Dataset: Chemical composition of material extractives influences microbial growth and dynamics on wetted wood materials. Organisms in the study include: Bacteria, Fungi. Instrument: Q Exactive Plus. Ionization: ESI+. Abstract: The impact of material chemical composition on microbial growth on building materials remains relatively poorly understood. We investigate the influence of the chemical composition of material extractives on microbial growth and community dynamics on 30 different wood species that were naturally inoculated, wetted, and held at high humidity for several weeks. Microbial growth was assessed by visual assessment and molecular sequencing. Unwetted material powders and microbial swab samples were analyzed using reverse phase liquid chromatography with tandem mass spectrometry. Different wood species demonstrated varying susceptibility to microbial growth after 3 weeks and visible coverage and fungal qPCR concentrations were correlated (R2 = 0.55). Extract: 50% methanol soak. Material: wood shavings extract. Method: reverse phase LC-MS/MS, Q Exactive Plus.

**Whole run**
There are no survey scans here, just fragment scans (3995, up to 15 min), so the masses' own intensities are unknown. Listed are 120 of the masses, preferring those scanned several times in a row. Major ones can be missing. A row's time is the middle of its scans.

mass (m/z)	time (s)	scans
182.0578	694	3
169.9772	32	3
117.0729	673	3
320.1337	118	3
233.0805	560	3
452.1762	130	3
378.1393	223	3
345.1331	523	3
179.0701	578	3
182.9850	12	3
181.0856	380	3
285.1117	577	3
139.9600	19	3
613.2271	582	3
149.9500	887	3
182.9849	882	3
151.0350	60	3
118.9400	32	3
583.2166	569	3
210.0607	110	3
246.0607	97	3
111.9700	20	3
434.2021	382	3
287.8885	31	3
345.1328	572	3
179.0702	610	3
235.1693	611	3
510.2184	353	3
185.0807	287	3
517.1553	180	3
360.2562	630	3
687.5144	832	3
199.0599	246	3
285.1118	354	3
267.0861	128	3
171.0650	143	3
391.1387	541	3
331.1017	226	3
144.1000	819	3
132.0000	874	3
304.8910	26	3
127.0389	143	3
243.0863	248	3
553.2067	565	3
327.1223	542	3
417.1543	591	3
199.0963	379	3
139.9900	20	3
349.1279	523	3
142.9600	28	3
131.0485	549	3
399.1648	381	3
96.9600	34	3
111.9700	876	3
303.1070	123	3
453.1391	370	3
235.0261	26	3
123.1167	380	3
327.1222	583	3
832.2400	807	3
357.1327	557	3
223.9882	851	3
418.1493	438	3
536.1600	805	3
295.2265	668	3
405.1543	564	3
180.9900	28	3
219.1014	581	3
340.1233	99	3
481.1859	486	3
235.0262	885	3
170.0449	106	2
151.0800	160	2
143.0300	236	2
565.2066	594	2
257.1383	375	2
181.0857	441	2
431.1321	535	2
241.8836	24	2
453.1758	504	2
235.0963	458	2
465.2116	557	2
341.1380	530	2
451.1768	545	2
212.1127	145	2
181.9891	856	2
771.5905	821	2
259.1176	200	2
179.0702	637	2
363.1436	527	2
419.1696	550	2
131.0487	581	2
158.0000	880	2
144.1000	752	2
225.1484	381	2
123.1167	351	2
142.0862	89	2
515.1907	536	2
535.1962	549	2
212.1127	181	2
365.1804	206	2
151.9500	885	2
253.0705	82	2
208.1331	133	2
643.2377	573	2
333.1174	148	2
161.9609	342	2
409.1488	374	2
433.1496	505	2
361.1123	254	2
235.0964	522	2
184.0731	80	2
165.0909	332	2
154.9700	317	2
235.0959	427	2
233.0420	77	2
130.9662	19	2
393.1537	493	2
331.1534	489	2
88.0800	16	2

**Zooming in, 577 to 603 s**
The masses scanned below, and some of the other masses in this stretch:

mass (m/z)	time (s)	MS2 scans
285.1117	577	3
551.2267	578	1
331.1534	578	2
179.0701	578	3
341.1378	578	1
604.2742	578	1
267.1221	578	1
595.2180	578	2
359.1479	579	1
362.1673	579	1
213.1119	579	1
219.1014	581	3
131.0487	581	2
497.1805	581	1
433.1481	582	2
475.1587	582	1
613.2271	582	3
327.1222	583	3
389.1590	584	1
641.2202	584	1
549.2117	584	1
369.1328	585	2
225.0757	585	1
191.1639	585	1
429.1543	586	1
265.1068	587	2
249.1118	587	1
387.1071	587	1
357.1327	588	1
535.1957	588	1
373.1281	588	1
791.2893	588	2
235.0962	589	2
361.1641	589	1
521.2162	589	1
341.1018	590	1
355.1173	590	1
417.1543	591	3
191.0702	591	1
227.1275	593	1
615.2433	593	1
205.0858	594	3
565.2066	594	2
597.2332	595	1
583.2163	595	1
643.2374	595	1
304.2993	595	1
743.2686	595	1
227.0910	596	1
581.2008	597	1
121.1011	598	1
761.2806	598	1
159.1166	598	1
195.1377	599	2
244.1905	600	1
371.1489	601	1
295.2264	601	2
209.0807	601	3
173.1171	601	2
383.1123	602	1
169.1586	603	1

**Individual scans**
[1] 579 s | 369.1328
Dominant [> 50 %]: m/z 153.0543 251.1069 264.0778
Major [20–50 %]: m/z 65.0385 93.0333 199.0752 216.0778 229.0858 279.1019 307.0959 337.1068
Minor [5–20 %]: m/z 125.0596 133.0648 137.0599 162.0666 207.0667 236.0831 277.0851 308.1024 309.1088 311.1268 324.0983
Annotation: C21H21O6+; most likely C21H20O6 as [M+H]+. No structure assigned. (p = 0.79).
Peak assignments: 65.0385 = C5H5+; 93.0333 = C6H5O+; 125.0596 = C7H9O2+; 133.0648 = C9H9O+; 137.0599 = C8H9O2+; 153.0543 = C8H9O3+; 199.0752 = C13H11O2+; 216.0778 = C13H12O3+•; 229.0858 = C14H13O3+; 251.1069 = C17H15O2+; 264.0778 = C17H12O3+•; 277.0851 = C18H13O3+; 279.1019 = C18H15O3+; 307.0959 = C19H15O4+; 311.1268 = C19H19O4+; 337.1068 = C20H17O5+

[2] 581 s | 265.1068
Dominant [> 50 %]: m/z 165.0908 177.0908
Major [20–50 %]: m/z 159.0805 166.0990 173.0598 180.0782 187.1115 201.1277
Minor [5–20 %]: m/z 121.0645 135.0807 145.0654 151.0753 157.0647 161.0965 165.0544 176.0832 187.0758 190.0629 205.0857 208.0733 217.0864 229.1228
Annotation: Ion formula C14H17O5+; adduct and structure open. (p = 0.93).
Peak assignments: 121.0645 = C8H9O+; 135.0807 = C9H11O+; 145.0654 = C10H9O+; 151.0753 = C9H11O2+; 157.0647 = C11H9O+; 159.0805 = C11H11O+; 161.0965 = C11H13O+; 165.0544 = C9H9O3+; 165.0908 = C10H13O2+; 166.0990 = C10H14O2+•; 173.0598 = C11H9O2+; 176.0832 = C11H12O2+•; 177.0908 = C11H13O2+; 180.0782 = C10H12O3+•; 187.0758 = C12H11O2+; 187.1115 = C13H15O+; 190.0629 = C11H10O3+•; 205.0857 = C12H13O3+; 217.0864 = C13H13O3+

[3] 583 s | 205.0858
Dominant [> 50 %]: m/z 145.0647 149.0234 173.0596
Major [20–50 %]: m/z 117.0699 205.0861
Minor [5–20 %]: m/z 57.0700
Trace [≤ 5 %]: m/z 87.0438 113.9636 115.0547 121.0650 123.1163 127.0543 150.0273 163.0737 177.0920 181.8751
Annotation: Ion formula C12H13O3+; adduct and structure open. (p = 1.00).
Peak assignments: 57.0700 = C4H9+; 117.0699 = C9H9+; 121.0650 = C8H9O+; 127.0543 = C10H7+; 145.0647 = C10H9O+; 149.0234 = C8H5O3+; 173.0596 = C11H9O2+; 205.0861 = C12H13O3+ precursor

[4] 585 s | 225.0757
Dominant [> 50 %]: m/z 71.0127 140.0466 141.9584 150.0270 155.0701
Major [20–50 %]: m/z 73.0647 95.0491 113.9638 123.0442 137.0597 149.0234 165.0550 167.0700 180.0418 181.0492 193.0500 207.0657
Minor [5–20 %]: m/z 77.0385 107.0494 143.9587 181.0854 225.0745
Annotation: C11H13O5+; most likely C11H12O5 as [M+H]+. No structure assigned. (p = 0.98).
Peak assignments: 71.0127 = C3H3O2+; 73.0647 = C4H9O+; 77.0385 = C6H5+; 95.0491 = C6H7O+; 107.0494 = C7H7O+; 123.0442 = C7H7O2+; 137.0597 = C8H9O2+; 140.0466 = C7H8O3+•; 149.0234 = C8H5O3+; 155.0701 = C8H11O3+; 165.0550 = C9H9O3+; 167.0700 = C9H11O3+; 180.0418 = C9H8O4+•; 181.0492 = C9H9O4+; 181.0854 = C10H13O3+; 193.0500 = C10H9O4+; 207.0657 = C11H11O4+; 225.0745 = C11H13O5+ precursor

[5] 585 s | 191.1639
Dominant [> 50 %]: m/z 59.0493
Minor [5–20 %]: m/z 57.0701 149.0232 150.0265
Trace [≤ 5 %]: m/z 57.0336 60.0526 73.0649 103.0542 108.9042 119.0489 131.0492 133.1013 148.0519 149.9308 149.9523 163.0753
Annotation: C10H23O3+; most likely C10H22O3 as [M+H]+. No structure assigned. (p = 0.95).
Possible structures for C10H22O3 [M+H]+ (probability): 1-(1-butoxypropan-2-yloxy)propan-2-ol, CCCCOCC(C)OCC(C)O: 0.19; 2-(2-butoxypropoxy)propan-1-ol, CCCCOC(C)COC(C)CO: 0.03; not listed: 0.78
Peak assignments: 57.0701 = C4H9+; 59.0493 = C3H7O+

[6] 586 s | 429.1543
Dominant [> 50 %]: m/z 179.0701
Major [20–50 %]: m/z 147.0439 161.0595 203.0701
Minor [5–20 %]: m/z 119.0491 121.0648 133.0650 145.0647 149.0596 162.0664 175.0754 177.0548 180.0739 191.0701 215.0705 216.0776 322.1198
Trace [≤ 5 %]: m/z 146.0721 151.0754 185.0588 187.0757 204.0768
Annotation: Tentative composition C23H25O8+. (p = 0.81).
Peak assignments: 119.0491 = C8H7O+; 121.0648 = C8H9O+; 133.0650 = C9H9O+; 145.0647 = C10H9O+; 147.0439 = C9H7O2+; 149.0596 = C9H9O2+; 161.0595 = C10H9O2+; 175.0754 = C11H11O2+; 177.0548 = C10H9O3+; 179.0701 = C10H11O3+; 191.0701 = C11H11O3+; 203.0701 = C12H11O3+; 215.0705 = C13H11O3+; 216.0776 = C13H12O3+•

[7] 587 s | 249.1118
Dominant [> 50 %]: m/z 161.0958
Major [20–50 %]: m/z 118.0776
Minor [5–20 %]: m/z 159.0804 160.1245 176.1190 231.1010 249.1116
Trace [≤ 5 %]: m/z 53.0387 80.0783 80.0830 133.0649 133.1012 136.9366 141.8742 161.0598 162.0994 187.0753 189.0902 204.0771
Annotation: Ion formula C14H17O4+; adduct and structure open. (p = 0.99).
Possible structures for C14H16O4 [M+H]+ (probability): COC(=O)C1(C)CCc2cc(OC)ccc2C1=O: 0.12; not listed: 0.88
Peak assignments: 118.0776 = C9H10+•; 159.0804 = C11H11O+; 161.0958 = C11H13O+; 231.1010 = C14H15O3+; 249.1116 = C14H17O4+ precursor

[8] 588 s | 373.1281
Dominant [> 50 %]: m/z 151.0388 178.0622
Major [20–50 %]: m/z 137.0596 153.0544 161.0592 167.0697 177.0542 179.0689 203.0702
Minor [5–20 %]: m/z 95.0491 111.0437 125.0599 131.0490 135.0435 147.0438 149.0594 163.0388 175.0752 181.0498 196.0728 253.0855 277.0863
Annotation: Ion formula C20H21O7+; adduct and structure open. (p = 0.98).
Peak assignments: 95.0491 = C6H7O+; 111.0437 = C6H7O2+; 125.0599 = C7H9O2+; 131.0490 = C9H7O+; 135.0435 = C8H7O2+; 137.0596 = C8H9O2+; 147.0438 = C9H7O2+; 149.0594 = C9H9O2+; 151.0388 = C8H7O3+; 153.0544 = C8H9O3+; 161.0592 = C10H9O2+; 163.0388 = C9H7O3+; 167.0697 = C9H11O3+; 175.0752 = C11H11O2+; 177.0542 = C10H9O3+; 178.0622 = C10H10O3+•; 181.0498 = C9H9O4+; 196.0728 = C10H12O4+•; 203.0702 = C12H11O3+; 253.0855 = C16H13O3+; 277.0863 = C18H13O3+

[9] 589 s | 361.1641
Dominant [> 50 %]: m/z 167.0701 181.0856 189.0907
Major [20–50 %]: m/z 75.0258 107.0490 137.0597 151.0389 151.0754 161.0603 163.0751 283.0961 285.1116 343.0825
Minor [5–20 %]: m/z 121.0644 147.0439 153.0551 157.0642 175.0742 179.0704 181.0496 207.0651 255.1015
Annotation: Ion formula C20H25O6+; adduct and structure open. (p = 1.00).
Peak assignments: 107.0490 = C7H7O+; 121.0644 = C8H9O+; 137.0597 = C8H9O2+; 147.0439 = C9H7O2+; 151.0389 = C8H7O3+; 151.0754 = C9H11O2+; 153.0551 = C8H9O3+; 157.0642 = C11H9O+; 161.0603 = C10H9O2+; 163.0751 = C10H11O2+; 167.0701 = C9H11O3+; 175.0742 = C11H11O2+; 179.0704 = C10H11O3+; 181.0496 = C9H9O4+; 181.0856 = C10H13O3+; 189.0907 = C12H13O2+; 207.0651 = C11H11O4+; 255.1015 = C16H15O3+; 283.0961 = C17H15O4+; 285.1116 = C17H17O4+

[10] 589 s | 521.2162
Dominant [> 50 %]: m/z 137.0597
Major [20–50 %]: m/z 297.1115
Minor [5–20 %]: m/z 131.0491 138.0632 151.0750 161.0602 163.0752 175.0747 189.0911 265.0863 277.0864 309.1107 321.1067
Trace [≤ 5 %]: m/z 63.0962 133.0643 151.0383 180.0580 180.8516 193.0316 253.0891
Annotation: Ion formula C30H33O8+; adduct and structure open. (p = 0.96).
Possible structures (probability): COc1cc(C(Oc2ccc(C=CCO)cc2OC)C(CO)Oc2ccc(C=CCO)cc2OC)ccc1O as [M+H-H2O]+: 0.21; COCC1c2cc(CC3C(=O)OCC3Cc3ccc(O)c(OC)c3)ccc2OC1c1ccc(O)c(OC)c1 as [M+H]+: 0.04; not listed: 0.75
Peak assignments: 131.0491 = C9H7O+; 133.0643 = C9H9O+; 137.0597 = C8H9O2+; 151.0383 = C8H7O3+; 151.0750 = C9H11O2+; 161.0602 = C10H9O2+; 163.0752 = C10H11O2+; 175.0747 = C11H11O2+; 189.0911 = C12H13O2+; 265.0863 = C17H13O3+; 277.0864 = C18H13O3+; 297.1115 = C18H17O4+; 309.1107 = C19H17O4+

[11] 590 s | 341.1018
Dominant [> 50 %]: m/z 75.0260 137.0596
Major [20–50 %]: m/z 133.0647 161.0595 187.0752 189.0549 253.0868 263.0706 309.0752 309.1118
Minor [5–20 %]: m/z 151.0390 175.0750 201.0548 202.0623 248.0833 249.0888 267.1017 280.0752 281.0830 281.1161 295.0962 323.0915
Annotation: Ion formula C19H17O6+; adduct and structure open. (p = 0.99).
Possible structures for C19H18O7 [M+H-H2O]+ (probability): COc1cc(C2OC(=O)C3C(c4ccc(O)c(O)c4)OCC23)ccc1O: 0.20; not listed: 0.80
Peak assignments: 133.0647 = C9H9O+; 137.0596 = C8H9O2+; 151.0390 = C8H7O3+; 161.0595 = C10H9O2+; 175.0750 = C11H11O2+; 187.0752 = C12H11O2+; 189.0549 = C11H9O3+; 201.0548 = C12H9O3+; 202.0623 = C12H10O3+•; 253.0868 = C16H13O3+; 263.0706 = C17H11O3+; 267.1017 = C17H15O3+; 295.0962 = C18H15O4+; 309.0752 = C18H13O5+; 323.0915 = C19H15O5+

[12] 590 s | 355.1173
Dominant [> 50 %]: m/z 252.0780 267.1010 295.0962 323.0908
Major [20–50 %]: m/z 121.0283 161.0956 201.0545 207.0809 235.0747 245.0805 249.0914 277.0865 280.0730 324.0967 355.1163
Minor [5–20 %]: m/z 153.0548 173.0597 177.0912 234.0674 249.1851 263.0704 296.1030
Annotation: Ion formula C20H19O6+; adduct and structure open. (p = 0.91).
Peak assignments: 121.0283 = C7H5O2+; 153.0548 = C8H9O3+; 161.0956 = C11H13O+; 173.0597 = C11H9O2+; 177.0912 = C11H13O2+; 201.0545 = C12H9O3+; 207.0809 = C15H11O+; 234.0674 = C16H10O2+•; 235.0747 = C16H11O2+; 245.0805 = C14H13O4+; 249.0914 = C17H13O2+; 252.0780 = C16H12O3+•; 263.0704 = C17H11O3+; 267.1010 = C17H15O3+; 277.0865 = C18H13O3+; 280.0730 = C17H12O4+•; 295.0962 = C18H15O4+; 296.1030 = C18H16O4+•; 323.0908 = C19H15O5+; 355.1163 = C20H19O6+ precursor

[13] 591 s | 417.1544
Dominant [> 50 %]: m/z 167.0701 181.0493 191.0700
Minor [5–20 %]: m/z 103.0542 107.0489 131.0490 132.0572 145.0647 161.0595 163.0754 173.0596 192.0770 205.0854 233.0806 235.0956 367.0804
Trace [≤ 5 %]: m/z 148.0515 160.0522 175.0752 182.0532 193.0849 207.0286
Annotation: Ion formula C22H25O8+; adduct and structure open. (p = 1.00). Likely class: Furanoid lignans.
Peak assignments: 103.0542 = C8H7+; 107.0489 = C7H7O+; 131.0490 = C9H7O+; 145.0647 = C10H9O+; 161.0595 = C10H9O2+; 163.0754 = C10H11O2+; 167.0701 = C9H11O3+; 173.0596 = C11H9O2+; 175.0752 = C11H11O2+; 181.0493 = C9H9O4+; 191.0700 = C11H11O3+; 192.0770 = C11H12O3+•; 205.0854 = C12H13O3+; 207.0286 = C10H7O5+; 233.0806 = C13H13O4+; 235.0956 = C13H15O4+

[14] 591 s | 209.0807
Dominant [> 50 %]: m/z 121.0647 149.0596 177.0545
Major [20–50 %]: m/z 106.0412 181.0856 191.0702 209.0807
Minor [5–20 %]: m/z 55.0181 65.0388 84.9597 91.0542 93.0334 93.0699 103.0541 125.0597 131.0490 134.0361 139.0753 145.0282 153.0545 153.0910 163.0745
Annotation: Ion formula C11H13O4+; adduct and structure open. (p = 1.00).
Peak assignments: 55.0181 = C3H3O+; 65.0388 = C5H5+; 91.0542 = C7H7+; 93.0334 = C6H5O+; 93.0699 = C7H9+; 103.0541 = C8H7+; 106.0412 = C7H6O+•; 121.0647 = C8H9O+; 125.0597 = C7H9O2+; 131.0490 = C9H7O+; 139.0753 = C8H11O2+; 145.0282 = C9H5O2+; 149.0596 = C9H9O2+; 153.0545 = C8H9O3+; 153.0910 = C9H13O2+; 163.0745 = C10H11O2+; 177.0545 = C10H9O3+; 181.0856 = C10H13O3+; 191.0702 = C11H11O3+; 209.0807 = C11H13O4+ precursor

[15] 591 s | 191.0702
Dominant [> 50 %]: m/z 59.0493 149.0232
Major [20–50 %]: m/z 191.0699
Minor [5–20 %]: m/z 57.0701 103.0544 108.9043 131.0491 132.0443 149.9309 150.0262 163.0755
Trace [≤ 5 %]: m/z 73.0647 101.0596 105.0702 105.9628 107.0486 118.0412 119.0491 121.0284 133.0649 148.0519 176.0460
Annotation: Ion formula C11H11O3+; adduct and structure open. (p = 0.97).
Peak assignments: 59.0493 = C3H7O+; 103.0544 = C8H7+; 131.0491 = C9H7O+; 149.0232 = C8H5O3+; 163.0755 = C10H11O2+; 191.0699 = C11H11O3+ precursor

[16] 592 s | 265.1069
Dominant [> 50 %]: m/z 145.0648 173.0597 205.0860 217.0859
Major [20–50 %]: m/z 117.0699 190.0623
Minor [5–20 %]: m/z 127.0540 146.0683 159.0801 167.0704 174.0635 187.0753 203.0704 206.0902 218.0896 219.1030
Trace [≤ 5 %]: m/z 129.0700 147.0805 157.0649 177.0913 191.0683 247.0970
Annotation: Ion formula C14H17O5+; adduct and structure open. (p = 1.00).
Peak assignments: 117.0699 = C9H9+; 127.0540 = C10H7+; 145.0648 = C10H9O+; 159.0801 = C11H11O+; 167.0704 = C9H11O3+; 173.0597 = C11H9O2+; 187.0753 = C12H11O2+; 190.0623 = C11H10O3+•; 203.0704 = C12H11O3+; 205.0860 = C12H13O3+; 217.0859 = C13H13O3+; 247.0970 = C14H15O4+

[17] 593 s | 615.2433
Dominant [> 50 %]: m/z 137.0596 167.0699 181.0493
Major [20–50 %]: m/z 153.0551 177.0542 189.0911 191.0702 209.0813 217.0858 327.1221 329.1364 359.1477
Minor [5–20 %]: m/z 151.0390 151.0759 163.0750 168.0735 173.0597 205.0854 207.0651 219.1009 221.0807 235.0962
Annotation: [M+H]+ of C32H38O12; a weak lead is COc1cc(C2OCC3C(c4cc(OC)c(OC(CO)C(O)c5cc(OC)c(O)c(OC)c5)c(OC)c4)OCC23)ccc1O or something close to it. (p = 0.50).
Peak assignments: 137.0596 = C8H9O2+; 151.0390 = C8H7O3+; 151.0759 = C9H11O2+; 153.0551 = C8H9O3+; 163.0750 = C10H11O2+; 167.0699 = C9H11O3+; 173.0597 = C11H9O2+; 177.0542 = C10H9O3+; 181.0493 = C9H9O4+; 189.0911 = C12H13O2+; 191.0702 = C11H11O3+; 205.0854 = C12H13O3+; 207.0651 = C11H11O4+; 209.0813 = C11H13O4+; 217.0858 = C13H13O3+; 219.1009 = C13H15O3+; 221.0807 = C12H13O4+; 235.0962 = C13H15O4+; 327.1221 = C19H19O5+; 329.1364 = C19H21O5+; 359.1477 = C20H23O6+

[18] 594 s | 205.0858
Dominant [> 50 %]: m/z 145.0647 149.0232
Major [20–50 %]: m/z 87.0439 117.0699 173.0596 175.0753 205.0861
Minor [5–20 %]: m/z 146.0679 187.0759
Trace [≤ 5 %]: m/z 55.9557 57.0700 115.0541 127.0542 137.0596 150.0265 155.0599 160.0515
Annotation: Ion formula C12H13O3+; adduct and structure open. (p = 1.00).
Peak assignments: 87.0439 = C4H7O2+; 117.0699 = C9H9+; 127.0542 = C10H7+; 145.0647 = C10H9O+; 149.0232 = C8H5O3+; 173.0596 = C11H9O2+; 175.0753 = C11H11O2+; 187.0759 = C12H11O2+; 205.0861 = C12H13O3+ precursor

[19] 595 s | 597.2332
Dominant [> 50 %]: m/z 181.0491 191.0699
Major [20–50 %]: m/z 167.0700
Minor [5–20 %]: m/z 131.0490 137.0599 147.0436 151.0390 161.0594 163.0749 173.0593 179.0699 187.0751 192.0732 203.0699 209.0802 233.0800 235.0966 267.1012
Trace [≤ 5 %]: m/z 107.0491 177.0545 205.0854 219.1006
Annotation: Comes out with scan 17, and the two masses fit one molecule, C32H38O12, as [M+H]+ there and [M+H-H2O]+ here. So this ion is probably C32H37O11+.
Peak assignments: 107.0491 = C7H7O+; 131.0490 = C9H7O+; 137.0599 = C8H9O2+; 151.0390 = C8H7O3+; 161.0594 = C10H9O2+; 163.0749 = C10H11O2+; 167.0700 = C9H11O3+; 173.0593 = C11H9O2+; 179.0699 = C10H11O3+; 181.0491 = C9H9O4+; 187.0751 = C12H11O2+; 191.0699 = C11H11O3+; 203.0699 = C12H11O3+; 205.0854 = C12H13O3+; 209.0802 = C11H13O4+; 219.1006 = C13H15O3+; 233.0800 = C13H13O4+; 235.0966 = C13H15O4+; 267.1012 = C17H15O3+

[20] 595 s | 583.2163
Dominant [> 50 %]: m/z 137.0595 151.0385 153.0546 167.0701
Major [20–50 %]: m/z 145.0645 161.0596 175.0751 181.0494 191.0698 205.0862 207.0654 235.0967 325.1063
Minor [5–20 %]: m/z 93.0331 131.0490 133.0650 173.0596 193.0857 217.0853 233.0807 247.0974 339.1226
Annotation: Ion formula C31H35O11+; adduct and structure open. (p = 0.98).
Peak assignments: 93.0331 = C6H5O+; 131.0490 = C9H7O+; 133.0650 = C9H9O+; 137.0595 = C8H9O2+; 145.0645 = C10H9O+; 151.0385 = C8H7O3+; 153.0546 = C8H9O3+; 161.0596 = C10H9O2+; 167.0701 = C9H11O3+; 173.0596 = C11H9O2+; 175.0751 = C11H11O2+; 181.0494 = C9H9O4+; 191.0698 = C11H11O3+; 193.0857 = C11H13O3+; 205.0862 = C12H13O3+; 207.0654 = C11H11O4+; 217.0853 = C13H13O3+; 233.0807 = C13H13O4+; 235.0967 = C13H15O4+; 247.0974 = C14H15O4+; 325.1063 = C19H17O5+; 339.1226 = C20H19O5+

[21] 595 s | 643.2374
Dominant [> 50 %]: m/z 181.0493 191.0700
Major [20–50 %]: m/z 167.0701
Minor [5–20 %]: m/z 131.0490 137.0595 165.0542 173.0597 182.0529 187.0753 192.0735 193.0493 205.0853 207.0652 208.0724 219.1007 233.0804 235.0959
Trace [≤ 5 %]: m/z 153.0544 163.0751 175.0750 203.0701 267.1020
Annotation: Level 2: HDPP-syringaresinol | C33H38O13 | [M+H]+ | COc1cc(C(=O)C(CO)Oc2c(OC)cc(C3OCC4C(c5cc(OC)c(O)c(OC)c5)OCC34)cc2OC)cc(OC)c1O.
Peak assignments: 131.0490 = C9H7O+; 137.0595 = C8H9O2+; 153.0544 = C8H9O3+; 163.0751 = C10H11O2+; 165.0542 = C9H9O3+; 167.0701 = C9H11O3+; 173.0597 = C11H9O2+; 175.0750 = C11H11O2+; 181.0493 = C9H9O4+; 187.0753 = C12H11O2+; 191.0700 = C11H11O3+; 203.0701 = C12H11O3+; 205.0853 = C12H13O3+; 207.0652 = C11H11O4+; 219.1007 = C13H15O3+; 233.0804 = C13H13O4+; 235.0959 = C13H15O4+; 267.1020 = C17H15O3+

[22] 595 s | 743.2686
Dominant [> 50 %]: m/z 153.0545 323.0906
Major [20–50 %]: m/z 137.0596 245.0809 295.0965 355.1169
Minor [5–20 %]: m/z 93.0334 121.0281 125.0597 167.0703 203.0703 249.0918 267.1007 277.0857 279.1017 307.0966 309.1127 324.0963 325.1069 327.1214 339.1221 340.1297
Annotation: Tentative composition C41H43O13+. Another ion of the same compound would help confirm this. (p = 0.73).
Peak assignments: 93.0334 = C6H5O+; 121.0281 = C7H5O2+; 125.0597 = C7H9O2+; 137.0596 = C8H9O2+; 153.0545 = C8H9O3+; 167.0703 = C9H11O3+; 203.0703 = C12H11O3+; 245.0809 = C14H13O4+; 249.0918 = C17H13O2+; 267.1007 = C17H15O3+; 277.0857 = C18H13O3+; 279.1017 = C18H15O3+; 295.0965 = C18H15O4+; 307.0966 = C19H15O4+; 309.1127 = C19H17O4+; 323.0906 = C19H15O5+; 325.1069 = C19H17O5+; 327.1214 = C19H19O5+; 339.1221 = C20H19O5+; 340.1297 = C20H20O5+•; 355.1169 = C20H19O6+

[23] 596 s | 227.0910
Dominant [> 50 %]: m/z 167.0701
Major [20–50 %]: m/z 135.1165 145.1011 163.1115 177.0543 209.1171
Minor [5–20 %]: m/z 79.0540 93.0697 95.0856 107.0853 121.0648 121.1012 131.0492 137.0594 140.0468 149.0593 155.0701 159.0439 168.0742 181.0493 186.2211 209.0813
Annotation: C11H15O5+; most likely C11H14O5 as [M+H]+. No structure assigned. (p = 0.91).
Peak assignments: 79.0540 = C6H7+; 93.0697 = C7H9+; 95.0856 = C7H11+; 107.0853 = C8H11+; 121.0648 = C8H9O+; 121.1012 = C9H13+; 131.0492 = C9H7O+; 137.0594 = C8H9O2+; 149.0593 = C9H9O2+; 155.0701 = C8H11O3+; 159.0439 = C10H7O2+; 167.0701 = C9H11O3+; 177.0543 = C10H9O3+; 181.0493 = C9H9O4+; 209.0813 = C11H13O4+

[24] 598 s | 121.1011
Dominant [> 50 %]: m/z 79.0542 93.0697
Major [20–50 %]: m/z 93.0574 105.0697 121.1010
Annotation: Ion formula C9H13+; adduct and structure open. (p = 1.00).
Peak assignments: 79.0542 = C6H7+; 93.0697 = C7H9+; 105.0697 = C8H9+; 121.1010 = C9H13+ precursor

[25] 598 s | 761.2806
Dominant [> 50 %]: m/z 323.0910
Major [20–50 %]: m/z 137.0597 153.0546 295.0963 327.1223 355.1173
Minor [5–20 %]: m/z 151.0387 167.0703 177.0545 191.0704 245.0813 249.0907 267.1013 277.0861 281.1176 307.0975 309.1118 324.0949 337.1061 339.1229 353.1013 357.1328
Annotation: Tentative composition C41H45O14+. (p = 0.78).
Peak assignments: 137.0597 = C8H9O2+; 151.0387 = C8H7O3+; 153.0546 = C8H9O3+; 167.0703 = C9H11O3+; 177.0545 = C10H9O3+; 191.0704 = C11H11O3+; 245.0813 = C14H13O4+; 249.0907 = C17H13O2+; 267.1013 = C17H15O3+; 277.0861 = C18H13O3+; 281.1176 = C18H17O3+; 295.0963 = C18H15O4+; 307.0975 = C19H15O4+; 309.1118 = C19H17O4+; 323.0910 = C19H15O5+; 327.1223 = C19H19O5+; 337.1061 = C20H17O5+; 339.1229 = C20H19O5+; 353.1013 = C20H17O6+; 355.1173 = C20H19O6+; 357.1328 = C20H21O6+

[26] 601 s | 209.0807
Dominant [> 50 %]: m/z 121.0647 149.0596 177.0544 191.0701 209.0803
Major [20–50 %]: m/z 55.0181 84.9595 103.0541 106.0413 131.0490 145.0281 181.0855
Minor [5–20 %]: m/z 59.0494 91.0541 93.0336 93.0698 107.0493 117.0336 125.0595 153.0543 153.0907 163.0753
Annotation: C11H12O4, [M+H]+: Sinapaldehyde or an isomer (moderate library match). COc1cc(C=CC=O)cc(OC)c1O. Compound class: Benzenoids / Phenols.
Peak assignments: 55.0181 = C3H3O+; 91.0541 = C7H7+; 93.0698 = C7H9+; 103.0541 = C8H7+; 107.0493 = C7H7O+; 117.0336 = C8H5O+; 121.0647 = C8H9O+; 131.0490 = C9H7O+; 145.0281 = C9H5O2+; 149.0596 = C9H9O2+; 153.0543 = C8H9O3+; 177.0544 = C10H9O3+; 191.0701 = C11H11O3+; 209.0803 = C11H13O4+ precursor

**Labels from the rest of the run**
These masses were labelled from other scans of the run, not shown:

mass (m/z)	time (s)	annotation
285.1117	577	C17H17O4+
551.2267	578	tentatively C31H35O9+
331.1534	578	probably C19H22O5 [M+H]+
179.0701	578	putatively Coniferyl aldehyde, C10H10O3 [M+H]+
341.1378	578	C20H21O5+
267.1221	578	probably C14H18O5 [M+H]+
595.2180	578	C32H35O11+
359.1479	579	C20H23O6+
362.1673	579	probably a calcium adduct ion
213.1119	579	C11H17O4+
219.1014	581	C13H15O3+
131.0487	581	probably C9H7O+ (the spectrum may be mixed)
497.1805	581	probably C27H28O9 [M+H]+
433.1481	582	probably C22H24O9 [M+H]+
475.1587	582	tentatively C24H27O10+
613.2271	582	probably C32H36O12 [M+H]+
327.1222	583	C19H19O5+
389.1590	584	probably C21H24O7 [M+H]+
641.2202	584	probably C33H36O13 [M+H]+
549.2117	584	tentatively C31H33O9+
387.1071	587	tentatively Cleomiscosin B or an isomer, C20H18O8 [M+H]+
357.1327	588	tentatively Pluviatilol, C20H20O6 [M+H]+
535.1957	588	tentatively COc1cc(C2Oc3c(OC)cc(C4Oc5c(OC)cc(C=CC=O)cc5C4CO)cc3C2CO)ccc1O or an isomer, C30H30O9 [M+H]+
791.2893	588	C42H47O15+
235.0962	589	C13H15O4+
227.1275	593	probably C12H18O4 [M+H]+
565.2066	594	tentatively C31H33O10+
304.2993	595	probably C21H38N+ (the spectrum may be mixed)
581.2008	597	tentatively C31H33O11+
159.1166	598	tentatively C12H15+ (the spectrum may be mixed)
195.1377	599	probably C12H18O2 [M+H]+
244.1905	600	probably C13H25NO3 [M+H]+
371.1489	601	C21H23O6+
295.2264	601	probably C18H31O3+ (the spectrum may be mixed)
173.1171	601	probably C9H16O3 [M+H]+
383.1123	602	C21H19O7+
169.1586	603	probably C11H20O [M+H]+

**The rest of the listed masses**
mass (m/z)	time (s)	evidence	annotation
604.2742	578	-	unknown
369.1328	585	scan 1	probably C21H20O6 [M+H]+
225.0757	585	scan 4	probably C11H12O5 [M+H]+
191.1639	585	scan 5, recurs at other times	probably C10H22O3 [M+H]+ (perhaps background, or a peak's tail)
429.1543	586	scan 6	tentatively C23H25O8+
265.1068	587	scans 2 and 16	C14H17O5+
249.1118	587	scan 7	C14H17O4+
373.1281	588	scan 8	C20H21O7+
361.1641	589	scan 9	C20H25O6+
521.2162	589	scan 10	C30H33O8+
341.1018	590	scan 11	C19H17O6+
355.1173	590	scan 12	C20H19O6+
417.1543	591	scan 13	C22H25O8+
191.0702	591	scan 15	C11H11O3+
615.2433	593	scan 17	tentatively COc1cc(C2OCC3C(c4cc(OC)c(OC(CO)C(O)c5cc(OC)c(O)c(OC)c5)c(OC)c4)OCC23)ccc1O or an isomer, C32H38O12 [M+H]+
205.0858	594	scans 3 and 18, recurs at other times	C12H13O3+ (perhaps background, or a peak's tail)
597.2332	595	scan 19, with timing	probably [M+H-H2O]+ of the molecule that gives 615.2433 (C32H38O12)
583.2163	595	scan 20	C31H35O11+
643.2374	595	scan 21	putatively HDPP-syringaresinol, C33H38O13 [M+H]+
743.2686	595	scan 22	tentatively C41H43O13+
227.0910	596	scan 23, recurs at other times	probably C11H14O5 [M+H]+ (perhaps background, or a peak's tail)
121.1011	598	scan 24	C9H13+
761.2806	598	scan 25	tentatively C41H45O14+
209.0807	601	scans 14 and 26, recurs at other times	tentatively Sinapaldehyde or an isomer, C11H12O4 [M+H]+ (perhaps background, or a peak's tail)

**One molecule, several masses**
- At 593 s, 2 masses probably come from one molecule, tentatively COc1cc(C2OCC3C(c4cc(OC)c(OC(CO)C(O)c5cc(OC)c(O)c(OC)c5)c(OC)c4)OCC23)ccc1O or an isomer (C32H38O12): 615.2433 [M+H]+ and 597.2332 [M+H-H2O]+.